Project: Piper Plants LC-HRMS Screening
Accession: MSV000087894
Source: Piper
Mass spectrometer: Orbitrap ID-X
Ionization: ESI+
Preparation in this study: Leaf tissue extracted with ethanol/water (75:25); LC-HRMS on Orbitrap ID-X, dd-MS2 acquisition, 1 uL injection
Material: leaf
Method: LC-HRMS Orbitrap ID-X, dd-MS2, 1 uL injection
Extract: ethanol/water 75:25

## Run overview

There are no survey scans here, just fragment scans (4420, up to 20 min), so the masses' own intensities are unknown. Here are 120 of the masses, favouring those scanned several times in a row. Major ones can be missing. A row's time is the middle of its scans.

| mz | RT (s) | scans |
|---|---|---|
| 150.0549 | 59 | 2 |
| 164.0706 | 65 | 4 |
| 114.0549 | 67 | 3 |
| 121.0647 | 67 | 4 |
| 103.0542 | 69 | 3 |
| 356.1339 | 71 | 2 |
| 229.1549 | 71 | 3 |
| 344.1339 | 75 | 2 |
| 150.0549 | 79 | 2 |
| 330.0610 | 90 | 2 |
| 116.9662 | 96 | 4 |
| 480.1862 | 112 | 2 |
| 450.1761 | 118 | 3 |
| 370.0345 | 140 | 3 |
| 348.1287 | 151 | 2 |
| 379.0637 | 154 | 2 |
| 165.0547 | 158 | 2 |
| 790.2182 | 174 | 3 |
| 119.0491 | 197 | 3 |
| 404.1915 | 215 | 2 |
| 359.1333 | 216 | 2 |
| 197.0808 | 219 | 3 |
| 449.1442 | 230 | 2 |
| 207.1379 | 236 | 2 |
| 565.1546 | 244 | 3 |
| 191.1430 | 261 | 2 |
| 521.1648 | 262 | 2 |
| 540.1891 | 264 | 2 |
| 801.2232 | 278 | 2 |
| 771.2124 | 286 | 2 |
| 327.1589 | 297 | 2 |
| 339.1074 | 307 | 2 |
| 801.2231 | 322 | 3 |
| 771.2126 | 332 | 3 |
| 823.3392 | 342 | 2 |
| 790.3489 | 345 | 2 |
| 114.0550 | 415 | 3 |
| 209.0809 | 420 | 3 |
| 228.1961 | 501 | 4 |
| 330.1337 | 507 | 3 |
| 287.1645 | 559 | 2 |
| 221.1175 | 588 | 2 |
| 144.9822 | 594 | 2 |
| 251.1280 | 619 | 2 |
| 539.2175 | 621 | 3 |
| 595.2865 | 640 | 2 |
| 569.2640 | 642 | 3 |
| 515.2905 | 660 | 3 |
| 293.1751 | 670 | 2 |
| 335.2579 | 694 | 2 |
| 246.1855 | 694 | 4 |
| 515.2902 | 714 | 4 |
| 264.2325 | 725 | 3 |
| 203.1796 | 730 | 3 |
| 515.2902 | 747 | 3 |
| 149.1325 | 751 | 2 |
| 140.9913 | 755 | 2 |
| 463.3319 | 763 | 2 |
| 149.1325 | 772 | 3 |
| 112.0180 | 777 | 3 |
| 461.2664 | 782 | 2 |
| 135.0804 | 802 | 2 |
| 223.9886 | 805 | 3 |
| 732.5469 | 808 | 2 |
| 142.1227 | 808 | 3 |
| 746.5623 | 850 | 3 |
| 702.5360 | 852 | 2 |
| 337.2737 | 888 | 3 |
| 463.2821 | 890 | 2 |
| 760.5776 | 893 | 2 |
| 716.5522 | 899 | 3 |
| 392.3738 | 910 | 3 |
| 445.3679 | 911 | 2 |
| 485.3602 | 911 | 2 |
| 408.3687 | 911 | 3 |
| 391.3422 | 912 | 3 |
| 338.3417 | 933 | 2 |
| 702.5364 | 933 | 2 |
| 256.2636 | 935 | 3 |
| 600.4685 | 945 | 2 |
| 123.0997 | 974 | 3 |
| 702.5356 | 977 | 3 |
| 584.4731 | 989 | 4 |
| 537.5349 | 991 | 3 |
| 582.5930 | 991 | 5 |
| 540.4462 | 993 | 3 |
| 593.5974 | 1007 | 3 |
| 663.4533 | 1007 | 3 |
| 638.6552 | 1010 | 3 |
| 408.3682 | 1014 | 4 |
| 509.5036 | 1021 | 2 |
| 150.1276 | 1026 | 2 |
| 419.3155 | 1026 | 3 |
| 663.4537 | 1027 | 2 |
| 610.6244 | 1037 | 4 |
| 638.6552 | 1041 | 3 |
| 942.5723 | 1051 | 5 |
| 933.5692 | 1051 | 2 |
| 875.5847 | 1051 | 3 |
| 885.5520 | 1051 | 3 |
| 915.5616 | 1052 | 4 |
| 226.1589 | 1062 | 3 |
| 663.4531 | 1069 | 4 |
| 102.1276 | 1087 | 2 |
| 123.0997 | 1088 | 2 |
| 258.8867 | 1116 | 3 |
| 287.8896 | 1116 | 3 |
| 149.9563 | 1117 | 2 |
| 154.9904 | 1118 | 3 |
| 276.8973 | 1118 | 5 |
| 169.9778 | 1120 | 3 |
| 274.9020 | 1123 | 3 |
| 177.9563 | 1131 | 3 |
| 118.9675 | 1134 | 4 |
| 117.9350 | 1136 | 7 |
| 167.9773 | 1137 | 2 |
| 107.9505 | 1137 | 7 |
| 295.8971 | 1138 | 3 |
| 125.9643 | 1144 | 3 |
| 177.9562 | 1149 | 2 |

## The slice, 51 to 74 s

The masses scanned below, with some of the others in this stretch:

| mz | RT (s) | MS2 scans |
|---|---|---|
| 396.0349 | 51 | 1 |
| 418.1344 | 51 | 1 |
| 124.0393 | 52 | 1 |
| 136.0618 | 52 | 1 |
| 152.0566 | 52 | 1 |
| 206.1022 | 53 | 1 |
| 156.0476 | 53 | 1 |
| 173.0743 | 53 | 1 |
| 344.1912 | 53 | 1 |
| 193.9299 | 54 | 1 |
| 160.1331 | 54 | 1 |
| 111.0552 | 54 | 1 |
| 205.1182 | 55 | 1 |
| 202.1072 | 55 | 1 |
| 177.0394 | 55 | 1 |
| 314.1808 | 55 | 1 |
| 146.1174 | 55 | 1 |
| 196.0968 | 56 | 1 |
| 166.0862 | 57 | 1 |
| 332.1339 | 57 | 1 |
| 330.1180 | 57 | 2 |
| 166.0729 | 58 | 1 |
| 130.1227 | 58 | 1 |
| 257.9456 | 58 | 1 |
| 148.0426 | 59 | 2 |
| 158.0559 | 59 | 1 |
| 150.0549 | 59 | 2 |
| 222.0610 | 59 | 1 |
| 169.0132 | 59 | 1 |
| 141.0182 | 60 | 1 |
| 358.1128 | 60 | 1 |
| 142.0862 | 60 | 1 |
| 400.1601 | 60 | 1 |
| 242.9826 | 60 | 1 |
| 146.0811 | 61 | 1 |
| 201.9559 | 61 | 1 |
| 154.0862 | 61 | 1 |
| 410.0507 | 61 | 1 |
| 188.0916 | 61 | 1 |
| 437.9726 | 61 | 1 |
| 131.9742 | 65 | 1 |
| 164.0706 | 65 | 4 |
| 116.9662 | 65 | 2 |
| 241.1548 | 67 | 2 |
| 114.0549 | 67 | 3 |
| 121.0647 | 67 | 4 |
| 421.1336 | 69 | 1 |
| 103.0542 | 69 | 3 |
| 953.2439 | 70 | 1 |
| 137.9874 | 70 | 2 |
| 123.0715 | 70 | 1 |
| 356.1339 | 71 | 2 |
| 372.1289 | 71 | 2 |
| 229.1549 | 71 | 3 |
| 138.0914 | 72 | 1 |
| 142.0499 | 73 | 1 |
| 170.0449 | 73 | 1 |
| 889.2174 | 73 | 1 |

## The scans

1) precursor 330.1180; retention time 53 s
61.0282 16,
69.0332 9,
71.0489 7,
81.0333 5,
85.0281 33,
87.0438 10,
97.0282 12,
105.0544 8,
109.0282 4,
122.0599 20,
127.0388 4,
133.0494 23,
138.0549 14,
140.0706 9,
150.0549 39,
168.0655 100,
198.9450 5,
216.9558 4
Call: Losses from the precursor: C6H10O5 to 168.0655, C6H12O6 to 150.0549. [M+H]+ of C14H19NO8; a weak lead is Lithospermoside, N#CC=C1C=CC(O)C(O)C1OC1OC(CO)C(O)C(O)C1O or something close to it.
Ranked candidates for C14H19NO8 [M+H]+: Lithospermoside, N#CC=C1C=CC(O)C(O)C1OC1OC(CO)C(O)C(O)C1O (0.48); none of these (0.52)

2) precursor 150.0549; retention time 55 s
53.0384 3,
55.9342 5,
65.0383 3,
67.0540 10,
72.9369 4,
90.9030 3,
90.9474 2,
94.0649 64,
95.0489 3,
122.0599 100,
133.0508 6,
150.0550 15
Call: Peaks explained: 122.0599 C7H8NO+, 94.0649 C6H8N+, 67.0540 C5H7+. The ion is C8H8NO2+. Likely class: Pyridines and derivatives.

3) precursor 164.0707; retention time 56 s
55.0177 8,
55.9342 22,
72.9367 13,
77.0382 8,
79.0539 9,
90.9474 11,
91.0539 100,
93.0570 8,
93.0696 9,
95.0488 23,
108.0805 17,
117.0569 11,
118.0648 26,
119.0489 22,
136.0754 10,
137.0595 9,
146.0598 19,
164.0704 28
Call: Peaks explained: 146.0598 C9H8NO+, 119.0489 C8H7O+, 118.0648 C8H8N+, 108.0805 C7H10N+, 95.0488 C6H7O+, 91.0539 C7H7+. The ion is C9H10NO2+.

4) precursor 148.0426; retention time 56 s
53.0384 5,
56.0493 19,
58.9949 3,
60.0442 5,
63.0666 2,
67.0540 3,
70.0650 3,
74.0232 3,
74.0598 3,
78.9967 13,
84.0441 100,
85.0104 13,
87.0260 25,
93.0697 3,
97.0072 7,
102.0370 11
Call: The ion is C5H10NO2S+.

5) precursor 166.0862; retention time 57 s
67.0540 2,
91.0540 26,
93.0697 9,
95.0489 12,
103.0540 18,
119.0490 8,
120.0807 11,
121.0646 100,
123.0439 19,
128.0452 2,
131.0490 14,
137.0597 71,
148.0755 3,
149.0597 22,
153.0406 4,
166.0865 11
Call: The ion is C9H12NO2+. Likely class: Tetrahydroisoquinolines.

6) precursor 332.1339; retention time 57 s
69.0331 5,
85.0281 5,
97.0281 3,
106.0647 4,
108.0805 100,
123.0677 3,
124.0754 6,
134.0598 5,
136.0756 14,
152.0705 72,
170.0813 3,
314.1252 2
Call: The ion is C14H22NO8+. Likely class: Pyridines and derivatives.

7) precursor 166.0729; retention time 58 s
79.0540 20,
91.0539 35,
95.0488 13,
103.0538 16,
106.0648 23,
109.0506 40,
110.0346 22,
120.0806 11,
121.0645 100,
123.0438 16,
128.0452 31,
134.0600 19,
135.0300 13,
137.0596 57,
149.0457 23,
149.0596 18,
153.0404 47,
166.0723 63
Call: Losses from the precursor: NH3 to 149.0457, CH5N to 135.0300. Ion formula probably C6H8N5O+. This scan alone may not settle the call.

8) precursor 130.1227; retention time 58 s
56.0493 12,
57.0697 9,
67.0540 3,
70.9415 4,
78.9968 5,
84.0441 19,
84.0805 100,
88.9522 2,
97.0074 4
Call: Losses from the precursor: C2H6O to 84.0805. Ion C7H16NO+, likely [M+H]+ of C7H15NO; structure open.

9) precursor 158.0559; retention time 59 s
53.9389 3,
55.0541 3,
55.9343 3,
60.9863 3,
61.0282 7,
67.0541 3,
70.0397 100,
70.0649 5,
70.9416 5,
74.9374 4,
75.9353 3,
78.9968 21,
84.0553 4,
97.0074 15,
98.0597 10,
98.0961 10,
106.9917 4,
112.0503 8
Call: Ion C5H8N3O3+, likely [M+H]+ of C5H7N3O3; structure open.

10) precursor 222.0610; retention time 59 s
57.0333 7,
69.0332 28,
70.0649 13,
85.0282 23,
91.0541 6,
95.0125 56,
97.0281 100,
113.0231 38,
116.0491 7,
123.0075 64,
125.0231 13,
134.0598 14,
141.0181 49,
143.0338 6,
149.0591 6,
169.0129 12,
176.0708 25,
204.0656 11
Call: Ion C7H12NO7+, likely [M+NH4]+ of C7H8O7; structure open.

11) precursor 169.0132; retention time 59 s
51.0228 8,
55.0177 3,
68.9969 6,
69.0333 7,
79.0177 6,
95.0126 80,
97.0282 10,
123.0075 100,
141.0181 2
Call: Appears at about the same time as scan 10, and together they fit one molecule, C7H8O7, as [M+NH4]+ there and [M+H-2H2O]+ here. The ion is then C7H5O5+.

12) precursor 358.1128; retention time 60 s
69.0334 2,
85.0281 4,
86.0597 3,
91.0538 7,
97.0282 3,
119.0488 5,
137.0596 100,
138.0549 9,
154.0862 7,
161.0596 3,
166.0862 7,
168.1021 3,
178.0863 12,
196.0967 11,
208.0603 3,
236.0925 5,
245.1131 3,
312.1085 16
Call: Ion formula probably C15H20NO9+. This ion alone may not settle the call.

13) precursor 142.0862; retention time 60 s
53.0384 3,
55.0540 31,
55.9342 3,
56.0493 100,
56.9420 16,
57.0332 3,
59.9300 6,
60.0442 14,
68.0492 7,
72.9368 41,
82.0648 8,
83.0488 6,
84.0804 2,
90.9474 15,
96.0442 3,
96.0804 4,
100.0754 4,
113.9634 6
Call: Assigned product ions: 82.0648 C5H8N+, 60.0442 C2H6NO+, 56.0493 C3H6N+, 55.0540 C4H7+. The ion is C7H12NO2+. Possibly formed in the source.

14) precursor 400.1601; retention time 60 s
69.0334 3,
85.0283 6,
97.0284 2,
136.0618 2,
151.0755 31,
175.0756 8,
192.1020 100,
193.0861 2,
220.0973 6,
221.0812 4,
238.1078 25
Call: Fragments: 238.1078 C12H16NO4+, 192.1020 C11H14NO2+, 175.0756 C11H11O2+, 151.0755 C9H11O2+. The ion is C18H26NO9+.

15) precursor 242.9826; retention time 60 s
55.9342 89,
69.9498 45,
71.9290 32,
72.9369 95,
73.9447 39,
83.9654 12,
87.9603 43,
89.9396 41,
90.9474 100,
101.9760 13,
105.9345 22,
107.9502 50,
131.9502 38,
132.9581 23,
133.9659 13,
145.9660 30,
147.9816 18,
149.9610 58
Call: Reads as inorganic or metal-containing ion.

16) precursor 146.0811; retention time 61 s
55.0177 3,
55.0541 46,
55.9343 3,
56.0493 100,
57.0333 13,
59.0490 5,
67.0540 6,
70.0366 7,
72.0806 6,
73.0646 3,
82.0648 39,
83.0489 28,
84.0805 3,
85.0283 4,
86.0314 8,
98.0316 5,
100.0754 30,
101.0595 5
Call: Assigned ions: 56.0493 C3H6N+, 55.0541 C4H7+. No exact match. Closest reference: Pipecolic acid, O=C(O)C1CCCCN1 ([M+H]+ 130.0863), shifted by +15.9949 (+O). Formula C6H11NO3, [M+H]+. Treat the relationship as a lead only.

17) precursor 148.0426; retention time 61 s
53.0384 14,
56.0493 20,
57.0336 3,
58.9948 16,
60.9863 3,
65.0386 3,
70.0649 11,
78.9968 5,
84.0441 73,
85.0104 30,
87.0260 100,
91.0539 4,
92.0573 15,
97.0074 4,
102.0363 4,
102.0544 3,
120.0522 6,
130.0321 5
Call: Fragment formulas: 87.0260 C4H7S+, 84.0441 C4H6NO+. The ion is C5H10NO2S+.

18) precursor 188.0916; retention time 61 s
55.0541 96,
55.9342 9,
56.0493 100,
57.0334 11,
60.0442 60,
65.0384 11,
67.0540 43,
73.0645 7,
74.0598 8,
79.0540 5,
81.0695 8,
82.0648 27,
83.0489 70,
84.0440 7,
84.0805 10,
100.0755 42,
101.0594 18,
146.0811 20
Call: The ion is C8H14NO4+.

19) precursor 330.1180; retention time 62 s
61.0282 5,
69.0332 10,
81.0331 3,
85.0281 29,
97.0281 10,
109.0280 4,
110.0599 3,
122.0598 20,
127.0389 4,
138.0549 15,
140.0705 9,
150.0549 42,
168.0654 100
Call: The ion is C14H20NO8+.

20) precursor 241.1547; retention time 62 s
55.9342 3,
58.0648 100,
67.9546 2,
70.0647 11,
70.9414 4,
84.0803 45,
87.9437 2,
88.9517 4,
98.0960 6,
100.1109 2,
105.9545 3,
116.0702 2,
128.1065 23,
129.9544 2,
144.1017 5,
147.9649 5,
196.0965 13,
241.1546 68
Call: Fragment formulas: 84.0803 C5H10N+, 58.0648 C3H8N+. The ion is C12H21N2O3+.

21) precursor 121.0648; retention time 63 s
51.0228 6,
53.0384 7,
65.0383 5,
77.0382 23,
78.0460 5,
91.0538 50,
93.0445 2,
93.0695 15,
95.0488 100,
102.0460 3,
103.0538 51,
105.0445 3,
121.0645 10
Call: The ion is C8H9O+.

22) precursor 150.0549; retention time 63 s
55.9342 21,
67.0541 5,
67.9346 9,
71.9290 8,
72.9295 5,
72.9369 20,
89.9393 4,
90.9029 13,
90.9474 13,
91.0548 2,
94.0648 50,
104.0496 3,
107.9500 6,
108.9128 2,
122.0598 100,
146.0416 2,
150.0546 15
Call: The ion is C8H8NO2+.

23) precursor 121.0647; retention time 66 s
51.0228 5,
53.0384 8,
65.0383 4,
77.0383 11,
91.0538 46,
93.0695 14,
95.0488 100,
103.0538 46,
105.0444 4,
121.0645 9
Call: Fragment formulas: 103.0538 C8H7+, 95.0488 C6H7O+, 93.0695 C7H9+, 91.0538 C7H7+. The ion is C8H9O+.

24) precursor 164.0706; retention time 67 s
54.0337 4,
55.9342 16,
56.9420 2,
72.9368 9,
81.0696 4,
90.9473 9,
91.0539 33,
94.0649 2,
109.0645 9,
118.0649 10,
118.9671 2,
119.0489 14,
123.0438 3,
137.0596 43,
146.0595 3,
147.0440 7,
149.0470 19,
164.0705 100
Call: The ion is C9H10NO2+.

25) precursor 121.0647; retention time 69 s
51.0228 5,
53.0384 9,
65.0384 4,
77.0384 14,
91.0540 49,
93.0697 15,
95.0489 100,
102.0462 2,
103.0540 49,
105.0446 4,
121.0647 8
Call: The ion is C8H9O+.

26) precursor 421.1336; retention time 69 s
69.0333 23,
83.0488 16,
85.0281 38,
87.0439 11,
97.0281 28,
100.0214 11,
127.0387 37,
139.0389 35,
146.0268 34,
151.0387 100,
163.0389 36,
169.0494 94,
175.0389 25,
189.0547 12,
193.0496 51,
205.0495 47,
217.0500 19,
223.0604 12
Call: Assigned product ions: 193.0496 C10H9O4+, 169.0494 C8H9O4+, 151.0387 C8H7O3+. The ion is C17H25O12+.

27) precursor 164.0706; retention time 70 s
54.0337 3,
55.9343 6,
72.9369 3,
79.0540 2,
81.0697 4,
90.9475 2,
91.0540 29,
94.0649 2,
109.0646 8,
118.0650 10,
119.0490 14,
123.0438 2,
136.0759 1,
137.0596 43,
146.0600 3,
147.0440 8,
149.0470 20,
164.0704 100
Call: The ion is C9H10NO2+.

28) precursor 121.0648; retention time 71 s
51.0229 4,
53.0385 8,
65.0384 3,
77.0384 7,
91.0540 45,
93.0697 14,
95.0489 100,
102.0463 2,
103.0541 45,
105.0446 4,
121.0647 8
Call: Assigned ions: 103.0541 C8H7+, 95.0489 C6H7O+, 93.0697 C7H9+, 91.0540 C7H7+. The ion is C8H9O+.

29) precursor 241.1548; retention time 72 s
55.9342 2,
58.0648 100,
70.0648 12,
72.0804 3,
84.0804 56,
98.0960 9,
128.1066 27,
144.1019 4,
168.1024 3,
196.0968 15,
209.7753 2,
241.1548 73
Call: Fragments: 128.1066 C7H14NO+, 84.0804 C5H10N+, 58.0648 C3H8N+. The ion is C12H21N2O3+.

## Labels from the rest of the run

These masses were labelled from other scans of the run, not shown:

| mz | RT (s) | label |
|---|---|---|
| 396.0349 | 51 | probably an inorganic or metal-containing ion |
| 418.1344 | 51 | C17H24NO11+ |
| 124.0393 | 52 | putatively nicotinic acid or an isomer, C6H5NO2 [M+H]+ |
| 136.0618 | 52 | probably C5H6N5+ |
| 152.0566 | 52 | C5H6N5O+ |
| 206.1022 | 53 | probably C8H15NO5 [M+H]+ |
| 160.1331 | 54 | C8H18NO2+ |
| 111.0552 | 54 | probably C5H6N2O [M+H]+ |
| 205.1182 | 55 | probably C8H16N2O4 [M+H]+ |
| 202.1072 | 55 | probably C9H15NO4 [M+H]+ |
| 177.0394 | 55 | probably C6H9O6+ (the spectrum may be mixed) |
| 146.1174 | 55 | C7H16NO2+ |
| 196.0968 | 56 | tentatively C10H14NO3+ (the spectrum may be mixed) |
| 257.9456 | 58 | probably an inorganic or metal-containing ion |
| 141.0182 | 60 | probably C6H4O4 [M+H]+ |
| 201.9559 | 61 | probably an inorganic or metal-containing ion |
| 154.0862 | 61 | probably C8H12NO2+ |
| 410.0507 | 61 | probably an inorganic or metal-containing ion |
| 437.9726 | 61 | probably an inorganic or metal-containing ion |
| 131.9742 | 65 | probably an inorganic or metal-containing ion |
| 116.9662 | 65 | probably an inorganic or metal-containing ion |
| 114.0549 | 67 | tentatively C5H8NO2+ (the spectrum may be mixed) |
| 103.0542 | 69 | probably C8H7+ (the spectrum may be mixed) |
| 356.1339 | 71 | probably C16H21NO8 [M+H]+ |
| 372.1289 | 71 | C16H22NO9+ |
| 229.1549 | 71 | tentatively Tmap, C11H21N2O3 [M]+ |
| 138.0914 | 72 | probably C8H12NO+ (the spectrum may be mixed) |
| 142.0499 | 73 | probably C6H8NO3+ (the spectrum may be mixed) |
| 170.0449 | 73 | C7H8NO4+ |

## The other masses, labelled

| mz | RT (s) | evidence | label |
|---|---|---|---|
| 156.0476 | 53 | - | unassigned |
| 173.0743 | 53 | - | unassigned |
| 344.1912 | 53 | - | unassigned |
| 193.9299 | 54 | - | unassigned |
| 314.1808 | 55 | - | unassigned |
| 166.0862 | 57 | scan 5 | C9H12NO2+ |
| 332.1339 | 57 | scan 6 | C14H22NO8+ |
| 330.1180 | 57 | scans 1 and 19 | tentatively Lithospermoside or an isomer, C14H19NO8 [M+H]+ |
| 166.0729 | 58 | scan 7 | tentatively C6H8N5O+ |
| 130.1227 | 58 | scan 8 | probably C7H15NO [M+H]+ |
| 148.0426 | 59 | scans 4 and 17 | C5H10NO2S+ |
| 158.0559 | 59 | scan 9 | probably C5H7N3O3 [M+H]+ |
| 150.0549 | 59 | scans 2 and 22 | C8H8NO2+ |
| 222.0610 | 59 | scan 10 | probably C7H8O7 [M+NH4]+ |
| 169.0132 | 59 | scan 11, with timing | probably [M+H-2H2O]+ of the molecule that gives 222.0610 (C7H8O7) |
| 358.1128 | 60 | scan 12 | tentatively C15H20NO9+ |
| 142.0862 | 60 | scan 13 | C7H12NO2+ |
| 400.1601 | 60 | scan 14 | C18H26NO9+ |
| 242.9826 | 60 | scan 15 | probably an inorganic or metal-containing ion |
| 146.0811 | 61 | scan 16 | probably C6H11NO3 [M+H]+ |
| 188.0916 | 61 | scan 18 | C8H14NO4+ |
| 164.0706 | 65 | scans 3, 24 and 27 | C9H10NO2+ |
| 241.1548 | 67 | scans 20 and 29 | C12H21N2O3+ |
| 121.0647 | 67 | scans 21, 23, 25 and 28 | C8H9O+ |
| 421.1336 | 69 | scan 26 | C17H25O12+ |
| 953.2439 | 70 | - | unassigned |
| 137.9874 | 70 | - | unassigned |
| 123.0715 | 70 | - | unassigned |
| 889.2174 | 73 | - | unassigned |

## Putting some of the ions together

- At 59 s, 2 masses probably come from one molecule, C7H8O7: 222.0610 [M+NH4]+ and 169.0132 [M+H-2H2O]+.